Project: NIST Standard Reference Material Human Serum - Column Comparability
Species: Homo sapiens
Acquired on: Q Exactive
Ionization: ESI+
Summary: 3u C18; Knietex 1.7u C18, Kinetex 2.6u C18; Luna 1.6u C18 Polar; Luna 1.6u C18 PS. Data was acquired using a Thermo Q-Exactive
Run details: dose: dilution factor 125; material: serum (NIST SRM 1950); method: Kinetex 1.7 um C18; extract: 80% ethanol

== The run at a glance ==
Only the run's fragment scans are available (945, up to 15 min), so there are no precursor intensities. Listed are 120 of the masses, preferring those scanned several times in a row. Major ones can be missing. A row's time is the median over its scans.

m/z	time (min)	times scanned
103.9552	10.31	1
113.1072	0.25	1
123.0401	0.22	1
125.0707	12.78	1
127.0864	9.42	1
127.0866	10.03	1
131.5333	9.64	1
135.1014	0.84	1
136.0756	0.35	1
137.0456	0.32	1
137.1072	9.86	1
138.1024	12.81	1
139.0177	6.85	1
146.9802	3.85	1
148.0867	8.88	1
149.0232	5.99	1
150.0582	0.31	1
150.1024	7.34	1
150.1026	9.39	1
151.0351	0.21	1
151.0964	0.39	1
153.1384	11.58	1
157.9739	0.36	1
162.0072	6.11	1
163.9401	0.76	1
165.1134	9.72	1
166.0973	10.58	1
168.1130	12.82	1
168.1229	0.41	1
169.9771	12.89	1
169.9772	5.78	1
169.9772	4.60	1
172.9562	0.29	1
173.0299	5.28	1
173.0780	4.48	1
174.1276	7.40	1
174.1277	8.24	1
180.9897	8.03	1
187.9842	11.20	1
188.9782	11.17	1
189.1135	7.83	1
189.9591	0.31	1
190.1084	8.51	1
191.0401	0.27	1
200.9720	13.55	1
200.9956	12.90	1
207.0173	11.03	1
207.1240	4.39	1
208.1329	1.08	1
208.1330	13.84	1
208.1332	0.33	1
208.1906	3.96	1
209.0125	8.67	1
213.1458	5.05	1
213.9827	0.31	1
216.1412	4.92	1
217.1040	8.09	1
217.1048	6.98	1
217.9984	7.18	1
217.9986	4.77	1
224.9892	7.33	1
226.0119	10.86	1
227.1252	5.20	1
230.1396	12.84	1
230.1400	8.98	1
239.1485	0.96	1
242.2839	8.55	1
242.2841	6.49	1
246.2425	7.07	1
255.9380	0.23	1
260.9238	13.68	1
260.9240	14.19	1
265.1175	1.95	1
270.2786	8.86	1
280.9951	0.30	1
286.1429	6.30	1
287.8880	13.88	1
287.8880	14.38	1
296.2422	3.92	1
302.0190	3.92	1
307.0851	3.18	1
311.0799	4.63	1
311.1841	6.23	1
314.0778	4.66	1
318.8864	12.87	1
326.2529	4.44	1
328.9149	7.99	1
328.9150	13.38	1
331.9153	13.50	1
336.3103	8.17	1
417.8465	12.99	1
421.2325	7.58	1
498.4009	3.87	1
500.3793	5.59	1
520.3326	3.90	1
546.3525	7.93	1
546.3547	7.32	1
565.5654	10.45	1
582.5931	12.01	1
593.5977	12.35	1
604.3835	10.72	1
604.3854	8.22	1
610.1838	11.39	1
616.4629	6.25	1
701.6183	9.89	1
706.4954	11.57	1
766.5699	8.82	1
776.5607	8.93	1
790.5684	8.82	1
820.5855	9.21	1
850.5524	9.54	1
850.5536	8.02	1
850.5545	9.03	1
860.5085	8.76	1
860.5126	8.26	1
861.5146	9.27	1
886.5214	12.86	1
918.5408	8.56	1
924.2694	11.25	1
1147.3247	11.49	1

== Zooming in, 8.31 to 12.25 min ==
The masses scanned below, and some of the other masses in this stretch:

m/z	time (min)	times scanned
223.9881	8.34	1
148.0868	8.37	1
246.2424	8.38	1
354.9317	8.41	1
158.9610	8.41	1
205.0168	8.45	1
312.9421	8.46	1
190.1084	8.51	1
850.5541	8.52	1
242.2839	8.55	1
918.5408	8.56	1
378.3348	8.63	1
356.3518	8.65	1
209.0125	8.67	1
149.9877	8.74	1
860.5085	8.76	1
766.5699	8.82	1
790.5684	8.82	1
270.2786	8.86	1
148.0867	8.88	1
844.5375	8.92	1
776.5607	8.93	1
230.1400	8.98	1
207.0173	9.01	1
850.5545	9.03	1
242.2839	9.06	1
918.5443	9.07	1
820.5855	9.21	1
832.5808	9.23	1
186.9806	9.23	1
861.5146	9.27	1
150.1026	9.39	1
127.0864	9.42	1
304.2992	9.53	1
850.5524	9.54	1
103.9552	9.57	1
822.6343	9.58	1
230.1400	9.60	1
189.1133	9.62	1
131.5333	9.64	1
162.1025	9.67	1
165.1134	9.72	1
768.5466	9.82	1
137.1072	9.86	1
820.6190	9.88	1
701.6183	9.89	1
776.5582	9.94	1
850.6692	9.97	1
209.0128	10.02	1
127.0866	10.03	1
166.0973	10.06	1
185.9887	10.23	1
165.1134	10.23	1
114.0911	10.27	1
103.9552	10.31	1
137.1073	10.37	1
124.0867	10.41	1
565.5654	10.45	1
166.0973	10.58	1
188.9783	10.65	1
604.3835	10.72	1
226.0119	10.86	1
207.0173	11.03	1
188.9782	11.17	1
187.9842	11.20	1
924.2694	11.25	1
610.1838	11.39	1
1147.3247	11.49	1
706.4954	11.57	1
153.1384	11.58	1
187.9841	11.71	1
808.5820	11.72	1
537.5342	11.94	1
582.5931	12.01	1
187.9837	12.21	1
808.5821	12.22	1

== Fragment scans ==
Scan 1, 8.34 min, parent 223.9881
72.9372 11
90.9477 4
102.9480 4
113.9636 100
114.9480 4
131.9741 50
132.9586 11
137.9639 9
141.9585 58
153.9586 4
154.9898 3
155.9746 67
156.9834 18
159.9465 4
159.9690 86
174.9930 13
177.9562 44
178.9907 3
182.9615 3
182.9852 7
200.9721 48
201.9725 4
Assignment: Likely inorganic or metal-containing ion.

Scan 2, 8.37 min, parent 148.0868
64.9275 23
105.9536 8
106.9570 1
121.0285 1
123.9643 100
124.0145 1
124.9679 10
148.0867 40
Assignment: Tentative composition C8H10N3+. This scan alone may not settle the call. Much of the strong signal is not assigned to this ion.

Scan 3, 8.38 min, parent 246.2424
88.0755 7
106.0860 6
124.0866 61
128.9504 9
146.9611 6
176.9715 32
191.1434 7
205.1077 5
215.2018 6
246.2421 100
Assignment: Tentative composition C14H32NO2+.

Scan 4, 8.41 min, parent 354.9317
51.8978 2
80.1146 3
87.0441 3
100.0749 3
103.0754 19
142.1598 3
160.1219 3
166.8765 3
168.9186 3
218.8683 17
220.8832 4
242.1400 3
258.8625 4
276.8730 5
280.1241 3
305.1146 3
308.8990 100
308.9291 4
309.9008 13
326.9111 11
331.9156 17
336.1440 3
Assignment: Likely inorganic or metal-containing ion.

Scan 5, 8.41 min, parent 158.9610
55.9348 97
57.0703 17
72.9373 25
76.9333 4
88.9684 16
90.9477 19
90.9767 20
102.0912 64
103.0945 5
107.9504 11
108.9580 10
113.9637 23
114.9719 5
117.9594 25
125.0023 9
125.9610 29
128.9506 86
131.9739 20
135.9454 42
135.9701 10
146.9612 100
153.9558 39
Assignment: Likely inorganic or metal-containing ion.

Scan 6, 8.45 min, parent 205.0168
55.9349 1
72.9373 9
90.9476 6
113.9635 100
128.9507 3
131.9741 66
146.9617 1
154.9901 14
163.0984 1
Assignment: Likely inorganic or metal-containing ion.

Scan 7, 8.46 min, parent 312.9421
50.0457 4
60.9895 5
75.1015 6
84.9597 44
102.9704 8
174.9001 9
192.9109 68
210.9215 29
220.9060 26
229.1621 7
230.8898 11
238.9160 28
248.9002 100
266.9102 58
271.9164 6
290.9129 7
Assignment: Likely inorganic or metal-containing ion.

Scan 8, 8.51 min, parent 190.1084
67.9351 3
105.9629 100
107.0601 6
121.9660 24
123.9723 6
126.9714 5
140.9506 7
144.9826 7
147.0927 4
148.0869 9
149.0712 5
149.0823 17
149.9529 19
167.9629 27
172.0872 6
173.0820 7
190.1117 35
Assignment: Composition C9H12N5+; not identified further. This scan alone may not settle the call. Much of the strong signal is not assigned to this ion.

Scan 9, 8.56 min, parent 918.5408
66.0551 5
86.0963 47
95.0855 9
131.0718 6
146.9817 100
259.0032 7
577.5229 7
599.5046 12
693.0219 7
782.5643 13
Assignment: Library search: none. No confident formula.

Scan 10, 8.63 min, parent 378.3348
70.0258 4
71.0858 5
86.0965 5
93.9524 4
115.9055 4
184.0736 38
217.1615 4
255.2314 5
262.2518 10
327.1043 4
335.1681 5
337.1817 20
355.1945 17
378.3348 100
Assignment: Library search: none. No confident formula.

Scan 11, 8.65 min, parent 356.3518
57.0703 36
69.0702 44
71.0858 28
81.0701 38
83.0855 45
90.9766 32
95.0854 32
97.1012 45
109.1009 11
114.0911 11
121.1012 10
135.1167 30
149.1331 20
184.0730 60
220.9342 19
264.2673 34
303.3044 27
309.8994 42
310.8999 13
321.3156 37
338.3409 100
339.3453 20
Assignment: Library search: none. No confident formula. Precursor loses H2O to 338.3409, H2O + NH3 to 321.3156.

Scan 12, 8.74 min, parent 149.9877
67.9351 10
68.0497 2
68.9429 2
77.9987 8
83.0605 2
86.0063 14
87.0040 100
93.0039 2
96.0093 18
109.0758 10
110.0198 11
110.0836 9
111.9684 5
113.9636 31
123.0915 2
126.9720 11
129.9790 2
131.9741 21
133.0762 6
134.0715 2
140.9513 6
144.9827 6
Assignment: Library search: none. No confident formula.

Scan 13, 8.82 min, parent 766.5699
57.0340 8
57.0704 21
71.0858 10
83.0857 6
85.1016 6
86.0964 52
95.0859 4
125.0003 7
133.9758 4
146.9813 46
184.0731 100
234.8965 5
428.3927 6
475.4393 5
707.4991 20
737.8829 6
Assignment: Tentative composition C44H81NO7P+. Class: Glycerophospholipids.
Annotated peaks:
- 707.4991 C41H72O7P+
- 184.0731 C5H15NO4P+
- 125.0003 C2H6O4P+
- 95.0859 C7H11+
- 86.0964 C5H12N+
- 85.1016 C6H13+
- 83.0857 C6H11+
- 71.0858 C5H11+
- 57.0704 C4H9+
- 57.0340 C3H5O+

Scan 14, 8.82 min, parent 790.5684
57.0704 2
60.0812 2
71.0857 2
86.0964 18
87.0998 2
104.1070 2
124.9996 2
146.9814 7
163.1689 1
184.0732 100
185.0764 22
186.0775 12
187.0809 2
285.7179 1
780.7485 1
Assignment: Tentative composition C44H82NNaO7P+. Class: Glycerophospholipids.
Annotated peaks:
- 146.9814 C2H5NaO4P+
- 86.0964 C5H12N+

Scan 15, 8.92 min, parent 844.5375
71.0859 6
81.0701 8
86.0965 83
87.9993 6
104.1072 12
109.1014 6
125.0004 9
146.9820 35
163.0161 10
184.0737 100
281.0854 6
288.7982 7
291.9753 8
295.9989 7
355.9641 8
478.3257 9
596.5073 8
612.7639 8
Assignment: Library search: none. No confident formula.

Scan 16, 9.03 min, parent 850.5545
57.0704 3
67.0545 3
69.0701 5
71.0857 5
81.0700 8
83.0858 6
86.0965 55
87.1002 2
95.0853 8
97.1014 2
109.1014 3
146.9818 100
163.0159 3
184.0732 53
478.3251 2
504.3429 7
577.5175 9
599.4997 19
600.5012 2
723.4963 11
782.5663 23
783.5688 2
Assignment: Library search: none. No confident formula.

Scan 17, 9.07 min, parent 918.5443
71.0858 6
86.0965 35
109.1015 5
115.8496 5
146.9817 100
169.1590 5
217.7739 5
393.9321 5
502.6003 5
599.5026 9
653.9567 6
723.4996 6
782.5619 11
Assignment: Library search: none. No confident formula.

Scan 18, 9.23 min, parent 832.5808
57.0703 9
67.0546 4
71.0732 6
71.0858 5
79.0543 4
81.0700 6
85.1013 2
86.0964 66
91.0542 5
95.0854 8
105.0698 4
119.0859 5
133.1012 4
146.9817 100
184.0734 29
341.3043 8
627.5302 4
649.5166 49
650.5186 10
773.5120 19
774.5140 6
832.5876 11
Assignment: Likely formula C46H84NO8P ([M+Na]+, ion C46H84NNaO8P+). Class: Glycerophospholipids.
Annotated peaks:
- 832.5876 C46H84NNaO8P+ (precursor)
- 627.5302 C39H72NaO4+
- 341.3043 C21H41O3+
- 146.9817 C2H5NaO4P+
- 119.0859 C9H11+
- 105.0698 C8H9+
- 95.0854 C7H11+
- 91.0542 C7H7+
- 86.0964 C5H12N+
- 81.0700 C6H9+
- 71.0858 C5H11+
- 67.0546 C5H7+
- 57.0703 C4H9+

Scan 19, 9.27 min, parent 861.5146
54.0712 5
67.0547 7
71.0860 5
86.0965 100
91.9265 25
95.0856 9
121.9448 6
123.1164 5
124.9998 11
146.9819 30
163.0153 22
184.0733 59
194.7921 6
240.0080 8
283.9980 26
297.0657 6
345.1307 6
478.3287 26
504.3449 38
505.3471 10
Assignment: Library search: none. No confident formula.

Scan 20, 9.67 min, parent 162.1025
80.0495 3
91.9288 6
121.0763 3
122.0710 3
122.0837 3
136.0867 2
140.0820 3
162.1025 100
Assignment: Tentative composition C9H12N3+.
Annotated peaks:
- 162.1025 C9H12N3+ (precursor)
- 136.0867 C7H10N3+
- 122.0837 C7H10N2+•
- 122.0710 C6H8N3+
- 121.0763 C7H9N2+
- 80.0495 C5H6N+

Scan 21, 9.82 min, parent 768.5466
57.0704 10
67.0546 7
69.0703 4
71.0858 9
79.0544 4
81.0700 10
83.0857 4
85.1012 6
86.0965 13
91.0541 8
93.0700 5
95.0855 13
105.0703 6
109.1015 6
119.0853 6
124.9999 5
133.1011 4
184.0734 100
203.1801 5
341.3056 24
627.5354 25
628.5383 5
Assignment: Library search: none. No confident formula.

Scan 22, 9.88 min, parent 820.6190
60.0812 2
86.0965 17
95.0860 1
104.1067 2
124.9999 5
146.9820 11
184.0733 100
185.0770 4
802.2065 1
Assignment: Probably PC O-40:6, C48H86NO7P, as [M+H]+.
Annotated peaks:
- 184.0733 C5H15NO4P+
- 124.9999 C2H6O4P+
- 86.0965 C5H12N+

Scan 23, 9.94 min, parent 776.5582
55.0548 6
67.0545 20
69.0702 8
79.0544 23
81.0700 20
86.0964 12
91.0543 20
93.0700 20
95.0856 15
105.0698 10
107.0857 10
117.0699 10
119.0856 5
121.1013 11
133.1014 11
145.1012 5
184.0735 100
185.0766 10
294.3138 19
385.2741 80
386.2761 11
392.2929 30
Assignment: Tentative composition C45H79NO7P+. Class: Glycerophospholipids.
Annotated peaks:
- 392.2929 C20H43NO4P+
- 385.2741 C25H37O3+
- 184.0735 C5H15NO4P+
- 145.1012 C11H13+
- 133.1014 C10H13+
- 121.1013 C9H13+
- 119.0856 C9H11+
- 117.0699 C9H9+
- 107.0857 C8H11+
- 105.0698 C8H9+
- 95.0856 C7H11+
- 93.0700 C7H9+
- 91.0543 C7H7+
- 86.0964 C5H12N+
- 81.0700 C6H9+
- 79.0544 C6H7+
- 69.0702 C5H9+
- 67.0545 C5H7+
- 55.0548 C4H7+

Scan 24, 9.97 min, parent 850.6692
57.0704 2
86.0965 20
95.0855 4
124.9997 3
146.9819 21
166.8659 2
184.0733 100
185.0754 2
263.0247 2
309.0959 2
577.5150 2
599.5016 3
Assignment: Probably PC O-42:5, C50H92NO7P, as [M+H]+.
Annotated peaks:
- 184.0733 C5H15NO4P+
- 86.0965 C5H12N+

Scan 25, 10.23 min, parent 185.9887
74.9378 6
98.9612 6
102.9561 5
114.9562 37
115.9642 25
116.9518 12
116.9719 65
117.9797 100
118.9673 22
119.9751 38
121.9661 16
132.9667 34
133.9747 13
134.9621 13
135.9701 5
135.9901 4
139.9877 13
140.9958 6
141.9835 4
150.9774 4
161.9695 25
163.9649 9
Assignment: Likely inorganic or metal-containing ion.

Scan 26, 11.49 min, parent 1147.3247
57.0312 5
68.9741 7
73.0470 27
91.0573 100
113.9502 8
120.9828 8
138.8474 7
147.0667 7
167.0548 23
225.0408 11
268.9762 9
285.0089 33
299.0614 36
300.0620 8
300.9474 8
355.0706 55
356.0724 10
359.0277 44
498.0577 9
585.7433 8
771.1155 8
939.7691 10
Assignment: Likely siloxane background ion.

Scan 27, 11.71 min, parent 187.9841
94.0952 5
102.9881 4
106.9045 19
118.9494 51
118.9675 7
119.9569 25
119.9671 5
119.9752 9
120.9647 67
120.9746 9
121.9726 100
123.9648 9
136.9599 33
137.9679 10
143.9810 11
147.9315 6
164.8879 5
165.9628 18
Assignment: Likely inorganic or metal-containing ion.

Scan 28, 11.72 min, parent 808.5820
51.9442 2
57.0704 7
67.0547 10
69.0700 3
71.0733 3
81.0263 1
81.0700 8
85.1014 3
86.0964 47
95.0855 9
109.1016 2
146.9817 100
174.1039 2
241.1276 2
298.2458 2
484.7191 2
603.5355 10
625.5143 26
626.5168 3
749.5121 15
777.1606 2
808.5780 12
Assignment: Likely formula C44H84NO8P ([M+Na]+, ion C44H84NNaO8P+). Class: Glycerophospholipids.
Annotated peaks:
- 808.5780 C44H84NNaO8P+ (precursor)
- 625.5143 C39H70NaO4+
- 603.5355 C39H71O4+
- 146.9817 C2H5NaO4P+
- 95.0855 C7H11+
- 86.0964 C5H12N+
- 81.0700 C6H9+
- 67.0547 C5H7+
- 57.0704 C4H9+

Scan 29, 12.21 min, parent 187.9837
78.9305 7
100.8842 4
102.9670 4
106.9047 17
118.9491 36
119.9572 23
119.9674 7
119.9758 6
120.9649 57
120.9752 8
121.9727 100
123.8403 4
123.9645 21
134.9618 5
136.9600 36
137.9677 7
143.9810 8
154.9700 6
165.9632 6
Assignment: Likely inorganic or metal-containing ion.

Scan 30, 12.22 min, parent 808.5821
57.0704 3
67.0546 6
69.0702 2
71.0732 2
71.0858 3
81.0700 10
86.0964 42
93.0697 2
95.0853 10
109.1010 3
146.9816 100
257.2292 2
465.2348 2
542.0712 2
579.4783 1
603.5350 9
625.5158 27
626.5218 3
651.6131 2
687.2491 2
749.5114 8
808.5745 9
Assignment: Likely formula C44H84NO8P ([M+Na]+, ion C44H84NNaO8P+). Class: Glycerophospholipids.
Annotated peaks:
- 808.5745 C44H84NNaO8P+ (precursor)
- 603.5350 C39H71O4+
- 146.9816 C2H5NaO4P+
- 95.0853 C7H11+
- 86.0964 C5H12N+
- 81.0700 C6H9+
- 67.0546 C5H7+

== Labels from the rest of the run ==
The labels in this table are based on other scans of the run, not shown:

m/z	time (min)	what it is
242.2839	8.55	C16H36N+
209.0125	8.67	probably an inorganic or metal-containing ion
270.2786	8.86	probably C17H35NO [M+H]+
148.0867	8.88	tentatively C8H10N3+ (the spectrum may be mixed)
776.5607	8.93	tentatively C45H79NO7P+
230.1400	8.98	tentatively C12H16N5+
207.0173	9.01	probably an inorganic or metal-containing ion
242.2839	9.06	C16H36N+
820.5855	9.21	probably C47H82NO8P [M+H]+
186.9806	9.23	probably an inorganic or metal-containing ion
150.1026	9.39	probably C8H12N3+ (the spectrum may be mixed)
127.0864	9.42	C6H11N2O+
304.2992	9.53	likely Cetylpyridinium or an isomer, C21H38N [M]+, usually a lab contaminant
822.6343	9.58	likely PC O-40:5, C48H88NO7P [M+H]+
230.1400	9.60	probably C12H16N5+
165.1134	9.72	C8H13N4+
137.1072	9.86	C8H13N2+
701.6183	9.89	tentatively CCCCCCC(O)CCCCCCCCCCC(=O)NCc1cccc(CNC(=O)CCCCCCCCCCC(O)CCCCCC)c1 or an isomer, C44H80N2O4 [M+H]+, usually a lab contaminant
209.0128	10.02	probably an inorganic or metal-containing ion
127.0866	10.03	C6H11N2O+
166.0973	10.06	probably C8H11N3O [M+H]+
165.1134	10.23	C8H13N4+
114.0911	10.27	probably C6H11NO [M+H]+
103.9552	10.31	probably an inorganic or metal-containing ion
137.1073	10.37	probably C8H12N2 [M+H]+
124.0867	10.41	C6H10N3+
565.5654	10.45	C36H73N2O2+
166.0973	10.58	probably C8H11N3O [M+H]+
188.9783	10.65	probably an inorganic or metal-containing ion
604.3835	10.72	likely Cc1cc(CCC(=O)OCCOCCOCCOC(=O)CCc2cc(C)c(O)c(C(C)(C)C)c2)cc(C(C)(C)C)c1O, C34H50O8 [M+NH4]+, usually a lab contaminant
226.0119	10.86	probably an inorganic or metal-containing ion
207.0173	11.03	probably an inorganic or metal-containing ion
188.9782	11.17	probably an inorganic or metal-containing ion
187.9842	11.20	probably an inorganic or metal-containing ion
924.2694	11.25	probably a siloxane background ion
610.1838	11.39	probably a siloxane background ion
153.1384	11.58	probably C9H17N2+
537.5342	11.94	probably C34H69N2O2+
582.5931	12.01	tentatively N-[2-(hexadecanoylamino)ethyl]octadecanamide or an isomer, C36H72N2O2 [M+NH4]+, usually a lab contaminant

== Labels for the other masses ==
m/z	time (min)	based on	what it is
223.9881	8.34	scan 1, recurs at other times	probably an inorganic or metal-containing ion (perhaps background, or a peak's tail)
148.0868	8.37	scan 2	tentatively C8H10N3+ (the spectrum may be mixed)
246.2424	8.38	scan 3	tentatively C14H32NO2+
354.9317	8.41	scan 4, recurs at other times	probably an inorganic or metal-containing ion (perhaps background, or a peak's tail)
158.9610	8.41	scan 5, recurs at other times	probably an inorganic or metal-containing ion (perhaps background, or a peak's tail)
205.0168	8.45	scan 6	probably an inorganic or metal-containing ion
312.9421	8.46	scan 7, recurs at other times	probably an inorganic or metal-containing ion (perhaps background, or a peak's tail)
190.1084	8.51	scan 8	probably C9H12N5+ (the spectrum may be mixed)
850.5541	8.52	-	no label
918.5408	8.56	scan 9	no label
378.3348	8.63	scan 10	no label
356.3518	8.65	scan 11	no label
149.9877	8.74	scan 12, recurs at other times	no label (perhaps background, or a peak's tail)
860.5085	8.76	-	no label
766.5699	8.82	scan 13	tentatively C44H81NO7P+
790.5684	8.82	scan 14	tentatively C44H82NNaO7P+
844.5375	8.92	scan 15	no label
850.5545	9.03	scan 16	no label
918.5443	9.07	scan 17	no label
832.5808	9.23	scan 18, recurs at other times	probably C46H84NO8P [M+Na]+ (perhaps background, or a peak's tail)
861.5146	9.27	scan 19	no label
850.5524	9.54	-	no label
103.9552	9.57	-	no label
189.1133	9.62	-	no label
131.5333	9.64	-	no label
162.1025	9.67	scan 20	tentatively C9H12N3+
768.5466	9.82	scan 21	no label
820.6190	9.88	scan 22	likely PC O-40:6, C48H86NO7P [M+H]+
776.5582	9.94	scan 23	tentatively C45H79NO7P+
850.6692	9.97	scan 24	likely PC O-42:5, C50H92NO7P [M+H]+
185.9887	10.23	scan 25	probably an inorganic or metal-containing ion
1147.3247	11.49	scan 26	probably a siloxane background ion
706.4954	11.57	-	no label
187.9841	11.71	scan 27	probably an inorganic or metal-containing ion
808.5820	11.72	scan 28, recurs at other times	probably C44H84NO8P [M+Na]+ (perhaps background, or a peak's tail)
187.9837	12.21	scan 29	probably an inorganic or metal-containing ion
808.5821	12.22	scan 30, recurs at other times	probably C44H84NO8P [M+Na]+ (perhaps background, or a peak's tail)